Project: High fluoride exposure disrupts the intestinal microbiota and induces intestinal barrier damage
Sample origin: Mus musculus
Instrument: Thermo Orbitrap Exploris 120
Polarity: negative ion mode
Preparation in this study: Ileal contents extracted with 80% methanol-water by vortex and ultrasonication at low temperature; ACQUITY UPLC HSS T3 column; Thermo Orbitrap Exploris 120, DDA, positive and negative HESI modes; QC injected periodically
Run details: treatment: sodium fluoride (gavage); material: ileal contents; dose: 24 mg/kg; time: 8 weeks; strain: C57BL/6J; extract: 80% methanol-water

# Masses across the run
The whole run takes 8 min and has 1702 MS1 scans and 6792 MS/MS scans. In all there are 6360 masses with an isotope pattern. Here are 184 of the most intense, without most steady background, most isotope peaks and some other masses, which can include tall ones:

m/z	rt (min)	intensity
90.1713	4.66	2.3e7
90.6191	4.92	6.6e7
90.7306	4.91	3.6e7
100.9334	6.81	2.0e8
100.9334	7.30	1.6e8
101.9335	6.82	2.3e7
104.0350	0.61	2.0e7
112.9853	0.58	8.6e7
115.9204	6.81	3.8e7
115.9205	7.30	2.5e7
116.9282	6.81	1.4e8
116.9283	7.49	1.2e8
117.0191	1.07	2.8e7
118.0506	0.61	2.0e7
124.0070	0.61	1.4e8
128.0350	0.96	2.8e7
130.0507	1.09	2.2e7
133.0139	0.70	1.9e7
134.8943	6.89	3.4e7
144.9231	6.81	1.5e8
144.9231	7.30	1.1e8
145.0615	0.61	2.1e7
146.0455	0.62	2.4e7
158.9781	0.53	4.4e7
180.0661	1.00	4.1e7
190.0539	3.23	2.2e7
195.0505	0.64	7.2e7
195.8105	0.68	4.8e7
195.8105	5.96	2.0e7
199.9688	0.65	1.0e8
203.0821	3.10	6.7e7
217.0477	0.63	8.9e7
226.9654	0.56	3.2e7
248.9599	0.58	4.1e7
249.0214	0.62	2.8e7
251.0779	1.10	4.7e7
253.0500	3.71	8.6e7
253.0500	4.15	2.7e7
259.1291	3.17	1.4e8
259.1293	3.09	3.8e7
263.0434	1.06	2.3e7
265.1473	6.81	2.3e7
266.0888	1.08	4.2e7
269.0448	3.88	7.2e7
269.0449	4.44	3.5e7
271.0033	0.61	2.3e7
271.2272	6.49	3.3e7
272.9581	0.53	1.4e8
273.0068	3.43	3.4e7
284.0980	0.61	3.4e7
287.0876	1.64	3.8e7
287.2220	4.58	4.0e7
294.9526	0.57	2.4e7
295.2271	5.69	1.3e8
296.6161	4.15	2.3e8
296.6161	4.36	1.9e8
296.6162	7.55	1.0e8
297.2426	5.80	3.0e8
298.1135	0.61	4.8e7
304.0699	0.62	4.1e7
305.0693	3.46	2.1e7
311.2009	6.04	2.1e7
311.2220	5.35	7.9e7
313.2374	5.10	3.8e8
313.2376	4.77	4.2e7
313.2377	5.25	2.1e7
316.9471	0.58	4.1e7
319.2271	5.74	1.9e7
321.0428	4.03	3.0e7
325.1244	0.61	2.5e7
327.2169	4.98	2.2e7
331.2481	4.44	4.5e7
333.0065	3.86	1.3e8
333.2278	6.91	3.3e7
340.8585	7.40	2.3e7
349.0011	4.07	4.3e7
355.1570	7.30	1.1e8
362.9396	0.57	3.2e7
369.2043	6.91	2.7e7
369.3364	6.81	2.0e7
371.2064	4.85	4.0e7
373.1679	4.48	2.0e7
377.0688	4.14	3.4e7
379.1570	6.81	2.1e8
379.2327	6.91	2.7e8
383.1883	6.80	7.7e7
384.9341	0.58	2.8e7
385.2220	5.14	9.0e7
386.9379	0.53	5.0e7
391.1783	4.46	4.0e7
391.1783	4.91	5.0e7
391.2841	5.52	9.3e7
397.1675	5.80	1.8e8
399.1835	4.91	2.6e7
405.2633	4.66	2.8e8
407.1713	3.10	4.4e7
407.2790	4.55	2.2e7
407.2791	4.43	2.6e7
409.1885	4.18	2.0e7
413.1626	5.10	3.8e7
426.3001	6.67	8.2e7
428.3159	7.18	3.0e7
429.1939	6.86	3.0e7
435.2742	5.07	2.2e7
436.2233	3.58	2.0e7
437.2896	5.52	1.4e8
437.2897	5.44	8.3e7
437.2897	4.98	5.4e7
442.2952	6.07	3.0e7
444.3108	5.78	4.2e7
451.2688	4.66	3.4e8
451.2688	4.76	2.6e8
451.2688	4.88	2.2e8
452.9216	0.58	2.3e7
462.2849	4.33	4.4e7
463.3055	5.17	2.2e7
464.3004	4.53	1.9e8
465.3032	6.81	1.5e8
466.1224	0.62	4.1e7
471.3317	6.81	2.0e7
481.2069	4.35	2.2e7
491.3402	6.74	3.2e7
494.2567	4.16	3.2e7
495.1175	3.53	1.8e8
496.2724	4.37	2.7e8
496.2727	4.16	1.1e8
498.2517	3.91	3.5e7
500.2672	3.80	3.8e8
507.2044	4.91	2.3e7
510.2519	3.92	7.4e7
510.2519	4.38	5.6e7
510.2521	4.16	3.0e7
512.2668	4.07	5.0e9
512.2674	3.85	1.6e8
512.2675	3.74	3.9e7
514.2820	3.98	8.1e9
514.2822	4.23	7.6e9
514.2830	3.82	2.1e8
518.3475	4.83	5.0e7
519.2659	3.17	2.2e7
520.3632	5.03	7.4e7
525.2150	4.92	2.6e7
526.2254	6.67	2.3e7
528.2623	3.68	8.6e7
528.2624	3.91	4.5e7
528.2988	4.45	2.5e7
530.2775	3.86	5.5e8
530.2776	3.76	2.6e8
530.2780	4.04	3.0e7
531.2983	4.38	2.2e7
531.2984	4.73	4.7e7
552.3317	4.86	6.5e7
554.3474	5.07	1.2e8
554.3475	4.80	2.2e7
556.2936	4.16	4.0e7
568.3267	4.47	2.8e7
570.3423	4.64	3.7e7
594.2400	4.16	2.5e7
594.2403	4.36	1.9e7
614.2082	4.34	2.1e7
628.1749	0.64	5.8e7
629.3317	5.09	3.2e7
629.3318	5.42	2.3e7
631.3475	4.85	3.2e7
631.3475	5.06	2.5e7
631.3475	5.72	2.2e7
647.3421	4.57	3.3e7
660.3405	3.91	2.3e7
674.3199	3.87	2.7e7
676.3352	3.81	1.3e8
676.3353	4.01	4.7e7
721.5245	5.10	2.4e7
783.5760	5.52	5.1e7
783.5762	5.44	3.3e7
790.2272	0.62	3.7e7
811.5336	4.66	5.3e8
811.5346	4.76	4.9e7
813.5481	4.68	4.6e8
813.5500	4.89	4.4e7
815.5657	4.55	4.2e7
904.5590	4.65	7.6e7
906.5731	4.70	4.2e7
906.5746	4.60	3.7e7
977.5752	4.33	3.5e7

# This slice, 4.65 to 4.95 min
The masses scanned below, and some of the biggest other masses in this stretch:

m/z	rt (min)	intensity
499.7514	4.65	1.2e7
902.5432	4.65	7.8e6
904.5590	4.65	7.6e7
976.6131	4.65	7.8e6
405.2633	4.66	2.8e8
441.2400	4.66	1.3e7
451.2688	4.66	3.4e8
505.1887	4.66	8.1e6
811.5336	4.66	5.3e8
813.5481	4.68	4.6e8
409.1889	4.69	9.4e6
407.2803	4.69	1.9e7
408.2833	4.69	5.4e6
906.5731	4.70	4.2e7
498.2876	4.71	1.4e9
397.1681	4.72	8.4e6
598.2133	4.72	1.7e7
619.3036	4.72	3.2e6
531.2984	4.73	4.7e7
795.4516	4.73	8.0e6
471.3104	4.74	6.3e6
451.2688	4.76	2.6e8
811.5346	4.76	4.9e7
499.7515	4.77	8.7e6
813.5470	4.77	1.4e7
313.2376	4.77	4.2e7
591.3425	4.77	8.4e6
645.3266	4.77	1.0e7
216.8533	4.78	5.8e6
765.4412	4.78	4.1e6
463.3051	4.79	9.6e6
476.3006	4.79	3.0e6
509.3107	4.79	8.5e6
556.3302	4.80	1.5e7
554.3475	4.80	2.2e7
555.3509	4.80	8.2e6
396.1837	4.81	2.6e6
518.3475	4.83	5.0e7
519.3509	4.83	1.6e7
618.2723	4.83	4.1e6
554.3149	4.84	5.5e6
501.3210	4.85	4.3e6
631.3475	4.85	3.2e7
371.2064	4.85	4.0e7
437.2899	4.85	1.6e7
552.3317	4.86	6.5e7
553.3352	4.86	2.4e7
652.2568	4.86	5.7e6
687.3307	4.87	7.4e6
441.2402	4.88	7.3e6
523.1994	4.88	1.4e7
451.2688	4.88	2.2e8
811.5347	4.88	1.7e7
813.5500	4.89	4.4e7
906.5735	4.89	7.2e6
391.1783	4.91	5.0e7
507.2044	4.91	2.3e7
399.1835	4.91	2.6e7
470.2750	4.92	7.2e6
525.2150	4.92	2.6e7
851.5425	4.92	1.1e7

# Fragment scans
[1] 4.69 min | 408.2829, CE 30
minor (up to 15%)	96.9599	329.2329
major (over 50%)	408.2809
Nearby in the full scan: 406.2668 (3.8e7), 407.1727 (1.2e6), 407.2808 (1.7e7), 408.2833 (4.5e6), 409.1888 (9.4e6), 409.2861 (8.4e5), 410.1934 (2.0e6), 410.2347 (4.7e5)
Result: The ion is C24H39O5-. The selected precursor is its M+1 isotope peak.

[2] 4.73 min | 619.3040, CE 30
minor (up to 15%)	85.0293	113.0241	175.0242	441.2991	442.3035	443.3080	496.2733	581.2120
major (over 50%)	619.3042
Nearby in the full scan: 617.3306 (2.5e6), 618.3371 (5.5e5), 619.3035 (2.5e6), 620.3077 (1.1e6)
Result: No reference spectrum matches. No formula scored well. By mass alone: 113.0241 C5H5O3-, 85.0293 C4H5O2-. Commonly read as 113.0241 (hexuronic acid or hexose fragment), though other structures fit.

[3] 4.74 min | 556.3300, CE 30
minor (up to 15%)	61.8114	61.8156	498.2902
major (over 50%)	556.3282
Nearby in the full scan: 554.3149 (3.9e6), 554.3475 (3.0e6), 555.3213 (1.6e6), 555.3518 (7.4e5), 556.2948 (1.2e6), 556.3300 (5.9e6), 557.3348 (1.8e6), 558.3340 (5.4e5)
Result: Best ion formula, uncertain: C29H50NO7S-. This ion alone may not settle the call.

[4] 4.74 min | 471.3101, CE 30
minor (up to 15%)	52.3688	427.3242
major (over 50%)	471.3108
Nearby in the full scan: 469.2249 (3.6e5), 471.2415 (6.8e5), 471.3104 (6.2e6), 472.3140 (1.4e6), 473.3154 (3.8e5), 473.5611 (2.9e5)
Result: Best ion formula, uncertain: C29H43O5-. A better scan would help confirm this.

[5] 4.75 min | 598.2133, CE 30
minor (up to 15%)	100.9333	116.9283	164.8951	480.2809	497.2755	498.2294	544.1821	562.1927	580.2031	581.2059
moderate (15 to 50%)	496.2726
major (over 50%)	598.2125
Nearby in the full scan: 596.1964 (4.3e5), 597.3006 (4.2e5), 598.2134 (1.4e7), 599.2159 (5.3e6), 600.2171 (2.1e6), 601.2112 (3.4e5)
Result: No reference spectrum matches. No formula scored well. Mass differences fit H2O to 580.2031, 2 H2O to 562.1927.

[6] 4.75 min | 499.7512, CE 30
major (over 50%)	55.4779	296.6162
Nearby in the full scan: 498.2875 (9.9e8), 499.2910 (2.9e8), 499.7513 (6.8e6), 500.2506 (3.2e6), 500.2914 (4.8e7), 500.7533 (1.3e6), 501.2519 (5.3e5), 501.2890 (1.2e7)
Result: Reads as multiply charged ion. This ion alone may not settle the call. Estimated probability 0.90. The spectrum may be mixed.

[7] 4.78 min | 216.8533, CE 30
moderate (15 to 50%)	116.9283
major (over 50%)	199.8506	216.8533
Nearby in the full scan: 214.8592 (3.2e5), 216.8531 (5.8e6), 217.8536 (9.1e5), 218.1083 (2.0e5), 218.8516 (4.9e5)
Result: Reads as inorganic or metal-containing ion. Estimated probability 0.80.

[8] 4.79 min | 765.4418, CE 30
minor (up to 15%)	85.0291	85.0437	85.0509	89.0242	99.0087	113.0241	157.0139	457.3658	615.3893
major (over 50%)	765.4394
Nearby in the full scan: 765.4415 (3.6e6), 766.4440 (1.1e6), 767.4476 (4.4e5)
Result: The ion is C41H65O13-. Estimated probability 0.98.
Assigned peaks:
765.4394 = C41H65O13- precursor
615.3893 = C36H55O8-
157.0139 = C6H5O5-
113.0241 = C5H5O3-
99.0087 = C4H3O3-
89.0242 = C3H5O3-
85.0291 = C4H5O2-

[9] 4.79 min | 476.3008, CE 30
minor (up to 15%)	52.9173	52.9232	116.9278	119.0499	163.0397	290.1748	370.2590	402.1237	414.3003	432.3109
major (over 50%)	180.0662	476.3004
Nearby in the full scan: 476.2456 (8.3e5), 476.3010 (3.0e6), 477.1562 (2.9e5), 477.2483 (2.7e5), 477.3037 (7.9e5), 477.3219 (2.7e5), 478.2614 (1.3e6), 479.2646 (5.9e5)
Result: Ion C27H42NO6-, likely [M-H]- of C27H43NO6; structure open. Estimated probability 0.93.
Assigned peaks:
476.3004 = C27H42NO6- precursor
432.3109 = C26H42NO4- (CO2 lost)
414.3003 = C26H40NO3- (CH2O3 lost)
370.2590 = C20H36NO5-
290.1748 = C17H24NO3-
180.0662 = C9H10NO3-
163.0397 = C9H7O3-
119.0499 = C8H7O-
Chance of each structure for C27H43NO6 [M-H]-:
O=C(CCCCCCCC1OC1CCCCCCCCO)NC(Cc1ccc(O)cc1)C(=O)O (in silico), p=9%
CC(O)CCCCCCC1OC1CCCCCCCC(=O)NC(Cc1ccc(O)cc1)C(=O)O (in silico), p=4%
not listed, p=87%

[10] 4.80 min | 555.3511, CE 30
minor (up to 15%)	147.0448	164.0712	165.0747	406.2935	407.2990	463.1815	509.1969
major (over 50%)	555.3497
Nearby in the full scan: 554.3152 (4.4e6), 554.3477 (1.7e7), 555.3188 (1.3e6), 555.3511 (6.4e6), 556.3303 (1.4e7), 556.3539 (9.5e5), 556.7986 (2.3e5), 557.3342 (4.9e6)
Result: [M-H]- of C33H49NO6; probably Phe-CA, CC(CCC(=O)NC(Cc1ccccc1)C(=O)O)C1CCC2C3C(O)CC4CC(O)CCC4(C)C3CC(O)C12C or a near isomer. Estimated probability 0.84. Likely class: Steroids and steroid derivatives. The selected precursor is its M+1 isotope peak.

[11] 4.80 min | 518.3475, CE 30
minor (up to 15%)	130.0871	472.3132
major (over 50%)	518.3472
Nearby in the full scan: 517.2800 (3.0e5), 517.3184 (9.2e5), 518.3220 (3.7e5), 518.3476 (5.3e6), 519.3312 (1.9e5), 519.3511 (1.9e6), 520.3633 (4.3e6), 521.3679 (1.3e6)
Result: Ion C30H48NO6-, likely [M-H]- of C30H49NO6; structure open. Estimated probability 0.98.
Assigned peaks:
518.3472 = C30H48NO6- precursor
130.0871 = C6H12NO2-

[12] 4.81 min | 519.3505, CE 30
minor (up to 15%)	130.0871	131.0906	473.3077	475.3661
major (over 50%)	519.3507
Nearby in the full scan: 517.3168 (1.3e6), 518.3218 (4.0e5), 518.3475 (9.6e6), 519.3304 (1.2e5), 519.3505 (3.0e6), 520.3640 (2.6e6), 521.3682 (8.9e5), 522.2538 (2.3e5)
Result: Ion C30H48NO6-, likely [M-H]- of C30H49NO6; structure open. The selected precursor is its M+1 isotope peak. Estimated probability 0.91.

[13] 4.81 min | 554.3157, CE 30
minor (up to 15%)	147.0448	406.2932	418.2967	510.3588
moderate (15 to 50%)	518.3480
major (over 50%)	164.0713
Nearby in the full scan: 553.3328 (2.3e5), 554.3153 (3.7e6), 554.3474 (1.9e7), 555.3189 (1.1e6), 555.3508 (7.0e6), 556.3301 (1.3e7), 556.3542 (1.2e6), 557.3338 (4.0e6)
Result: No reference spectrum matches. Ranked ion formulas (unconfirmed): C25H48NO12- 0.11. The spectrum may be mixed.

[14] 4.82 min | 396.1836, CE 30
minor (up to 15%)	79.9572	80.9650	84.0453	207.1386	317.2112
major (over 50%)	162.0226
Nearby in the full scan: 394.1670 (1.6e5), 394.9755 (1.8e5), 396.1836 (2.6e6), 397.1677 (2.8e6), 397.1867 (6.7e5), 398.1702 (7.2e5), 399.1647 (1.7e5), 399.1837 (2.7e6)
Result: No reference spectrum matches. Ranked ion formulas (unconfirmed): C20H30NO5S- 0.81. The first would be C20H31NO5S as [M-H]-. If C20H30NO5S-: fragment formulas: 317.2112 C20H29O3-, 207.1386 C13H19O2-, 162.0226 C5H8NO3S-, 84.0453 C4H6NO-, 80.9650 HO3S-.

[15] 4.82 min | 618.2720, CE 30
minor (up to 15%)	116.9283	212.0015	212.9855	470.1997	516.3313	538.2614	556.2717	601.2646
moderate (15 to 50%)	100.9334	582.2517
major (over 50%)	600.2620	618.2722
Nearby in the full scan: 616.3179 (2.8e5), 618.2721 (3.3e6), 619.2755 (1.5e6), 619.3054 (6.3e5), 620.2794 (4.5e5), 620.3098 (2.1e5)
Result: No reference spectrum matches. Ranked ion formulas (unconfirmed): C32H44NO9S- 0.14; C35H41ClN3O5- 0.10. Mass differences fit H2O to 600.2620, 2 H2O to 582.2517.

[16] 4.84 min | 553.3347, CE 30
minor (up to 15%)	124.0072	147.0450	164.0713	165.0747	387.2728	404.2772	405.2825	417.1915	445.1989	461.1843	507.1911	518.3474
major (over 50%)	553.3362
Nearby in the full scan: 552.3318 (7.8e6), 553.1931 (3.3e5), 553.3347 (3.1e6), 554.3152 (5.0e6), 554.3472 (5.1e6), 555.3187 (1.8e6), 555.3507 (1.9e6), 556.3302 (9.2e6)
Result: Ion C33H46NO6-, likely [M-H]- of C33H47NO6; structure open. Estimated probability 0.92. Likely class: Steroids and steroid derivatives. The selected precursor is its M+1 isotope peak.

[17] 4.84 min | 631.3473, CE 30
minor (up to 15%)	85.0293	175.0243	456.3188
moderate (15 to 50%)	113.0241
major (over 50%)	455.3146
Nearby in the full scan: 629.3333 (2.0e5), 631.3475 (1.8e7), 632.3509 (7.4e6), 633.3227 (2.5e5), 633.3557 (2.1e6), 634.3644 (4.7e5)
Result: Ion C35H51O10-, likely [M-H]- of C35H52O10; structure open. Estimated probability 0.89.
Assigned peaks:
455.3146 = C29H43O4-
175.0243 = C6H7O6-
113.0241 = C5H5O3-
85.0293 = C4H5O2-

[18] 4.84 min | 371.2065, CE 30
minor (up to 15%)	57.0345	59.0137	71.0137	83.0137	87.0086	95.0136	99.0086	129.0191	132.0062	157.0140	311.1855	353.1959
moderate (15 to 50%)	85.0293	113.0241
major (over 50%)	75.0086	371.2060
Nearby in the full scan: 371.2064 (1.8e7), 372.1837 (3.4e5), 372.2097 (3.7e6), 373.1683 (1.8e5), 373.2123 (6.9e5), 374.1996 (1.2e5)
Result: The ion is C19H31O7-. Estimated probability 1.00.
Assigned peaks:
371.2060 = C19H31O7- precursor
353.1959 = C19H29O6- (H2O lost)
311.1855 = C17H27O5- (C2H4O2 lost)
157.0140 = C6H5O5-
129.0191 = C5H5O4-
113.0241 = C5H5O3-
99.0086 = C4H3O3-
95.0136 = C5H3O2-
87.0086 = C3H3O3-
85.0293 = C4H5O2-
83.0137 = C4H3O2-
75.0086 = C2H3O3-
71.0137 = C3H3O2-
59.0137 = C2H3O2-
57.0345 = C3H5O-

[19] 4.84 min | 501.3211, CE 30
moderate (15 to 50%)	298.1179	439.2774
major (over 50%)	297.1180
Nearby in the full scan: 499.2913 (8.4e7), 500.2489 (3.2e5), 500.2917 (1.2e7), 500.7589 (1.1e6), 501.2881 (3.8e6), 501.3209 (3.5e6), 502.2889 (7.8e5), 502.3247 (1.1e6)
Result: Best ion formula, uncertain: C30H45O6-. A better scan would help confirm this. The spectrum may be mixed.

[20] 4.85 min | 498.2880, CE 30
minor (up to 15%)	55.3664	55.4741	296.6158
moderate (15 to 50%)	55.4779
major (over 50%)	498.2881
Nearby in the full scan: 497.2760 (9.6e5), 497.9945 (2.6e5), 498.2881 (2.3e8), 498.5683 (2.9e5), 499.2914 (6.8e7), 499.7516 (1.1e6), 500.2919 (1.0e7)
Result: Best ion formula, uncertain: C26H44NO6S-. A better scan would help confirm this.

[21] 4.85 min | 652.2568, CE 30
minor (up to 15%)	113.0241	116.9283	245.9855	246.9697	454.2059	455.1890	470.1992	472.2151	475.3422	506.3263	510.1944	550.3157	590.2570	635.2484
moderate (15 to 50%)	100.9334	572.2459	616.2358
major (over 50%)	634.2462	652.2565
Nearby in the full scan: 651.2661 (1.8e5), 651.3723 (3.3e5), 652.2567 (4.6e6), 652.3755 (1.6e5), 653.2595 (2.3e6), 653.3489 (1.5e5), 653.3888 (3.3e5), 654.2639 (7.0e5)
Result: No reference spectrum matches. No formula scored well. Mass differences fit H2O to 634.2462, 2 H2O to 616.2358.

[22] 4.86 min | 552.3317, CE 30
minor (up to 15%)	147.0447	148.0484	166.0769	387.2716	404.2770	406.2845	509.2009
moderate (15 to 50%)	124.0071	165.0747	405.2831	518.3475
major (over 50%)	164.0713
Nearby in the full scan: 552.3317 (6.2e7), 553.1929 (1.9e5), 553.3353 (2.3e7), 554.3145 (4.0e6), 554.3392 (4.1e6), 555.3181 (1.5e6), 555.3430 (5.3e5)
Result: Best ion formula, uncertain: C33H46NO6-.

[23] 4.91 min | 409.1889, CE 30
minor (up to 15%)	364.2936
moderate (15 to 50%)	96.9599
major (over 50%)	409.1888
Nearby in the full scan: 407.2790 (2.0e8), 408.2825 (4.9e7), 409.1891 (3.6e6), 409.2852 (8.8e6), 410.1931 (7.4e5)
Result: Ion C18H33O8S-, likely [M-H]- of C18H34O8S; structure open. A better scan would help confirm this. Estimated probability 0.91. The spectrum may be mixed.
Assigned peaks:
409.1888 = C18H33O8S- precursor
96.9599 = HO4S-
Chance of each structure for C18H34O8S [M-H]-:
O=C(O)CCCCCCCCC(CCCCCCCC(=O)O)OS(=O)(=O)O (in silico), p=7%
O=C(O)CCCCCCCCCCCCCCCC(OS(=O)(=O)O)C(=O)O (in silico), p=4%
not listed, p=89%

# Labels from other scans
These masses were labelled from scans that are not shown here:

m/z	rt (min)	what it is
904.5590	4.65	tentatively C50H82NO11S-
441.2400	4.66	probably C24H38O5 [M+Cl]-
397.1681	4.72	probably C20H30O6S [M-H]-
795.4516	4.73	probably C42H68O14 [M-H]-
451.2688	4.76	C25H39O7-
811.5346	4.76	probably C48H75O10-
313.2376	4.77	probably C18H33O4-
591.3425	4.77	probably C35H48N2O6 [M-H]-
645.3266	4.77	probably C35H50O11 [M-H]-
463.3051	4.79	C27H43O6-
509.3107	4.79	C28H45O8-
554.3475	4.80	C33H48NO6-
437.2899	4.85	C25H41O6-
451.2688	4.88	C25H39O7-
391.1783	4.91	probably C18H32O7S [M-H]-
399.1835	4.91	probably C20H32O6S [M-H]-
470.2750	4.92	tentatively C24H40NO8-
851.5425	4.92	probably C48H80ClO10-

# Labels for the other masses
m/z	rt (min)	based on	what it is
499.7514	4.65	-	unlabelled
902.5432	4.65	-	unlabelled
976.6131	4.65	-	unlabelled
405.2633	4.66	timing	probably [M-H]- of the molecule that gives 441.2400 (C24H38O5)
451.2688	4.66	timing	probably [M+HCOO]- of the molecule that gives 441.2400 (C24H38O5)
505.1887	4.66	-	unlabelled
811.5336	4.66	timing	probably [2M-H]- of the molecule that gives 441.2400 (C24H38O5)
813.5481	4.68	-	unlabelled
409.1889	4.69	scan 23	probably C18H34O8S [M-H]- (the spectrum may be mixed)
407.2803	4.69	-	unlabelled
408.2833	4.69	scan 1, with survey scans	probably an isotope peak of 407.2803
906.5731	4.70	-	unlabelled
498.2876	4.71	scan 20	tentatively C26H44NO6S-
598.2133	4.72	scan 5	unlabelled
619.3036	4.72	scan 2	unlabelled
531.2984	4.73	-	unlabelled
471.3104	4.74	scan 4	tentatively C29H43O5-
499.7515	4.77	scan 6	probably a multiply charged ion
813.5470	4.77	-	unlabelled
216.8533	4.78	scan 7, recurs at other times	probably an inorganic or metal-containing ion (perhaps background, or a peak's tail)
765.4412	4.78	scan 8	C41H65O13-
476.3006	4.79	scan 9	probably C27H43NO6 [M-H]-
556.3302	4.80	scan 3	tentatively C29H50NO7S-
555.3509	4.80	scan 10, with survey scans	probably an isotope peak of 554.3475
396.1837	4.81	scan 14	unlabelled
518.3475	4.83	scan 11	probably C30H49NO6 [M-H]-
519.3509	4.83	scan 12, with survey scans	probably an isotope peak of 518.3475
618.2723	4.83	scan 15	unlabelled
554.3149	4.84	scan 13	unlabelled
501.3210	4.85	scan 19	tentatively C30H45O6- (the spectrum may be mixed)
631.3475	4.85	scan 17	probably C35H52O10 [M-H]-
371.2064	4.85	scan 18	C19H31O7-
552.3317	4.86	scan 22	tentatively C33H46NO6-
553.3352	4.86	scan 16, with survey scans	probably an isotope peak of 552.3317
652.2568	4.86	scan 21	unlabelled
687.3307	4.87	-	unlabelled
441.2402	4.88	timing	probably [M+Cl]- of the molecule that gives 451.2688 (C24H38O5)
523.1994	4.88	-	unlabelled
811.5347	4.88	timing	probably [2M-H]- of the molecule that gives 451.2688 (C24H38O5)
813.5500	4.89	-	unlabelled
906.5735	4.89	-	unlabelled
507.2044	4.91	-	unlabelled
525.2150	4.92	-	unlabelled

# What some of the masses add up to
- At 4.66 min, 4 masses probably come from one molecule, C24H38O5: 441.2400 [M+Cl]-, 405.2633 [M-H]-, 451.2688 [M+HCOO]- and 811.5336 [2M-H]-.
- At 4.88 min, 3 masses probably come from one molecule, C24H38O5: 451.2688 [M+HCOO]-, 441.2402 [M+Cl]- and 811.5347 [2M-H]-.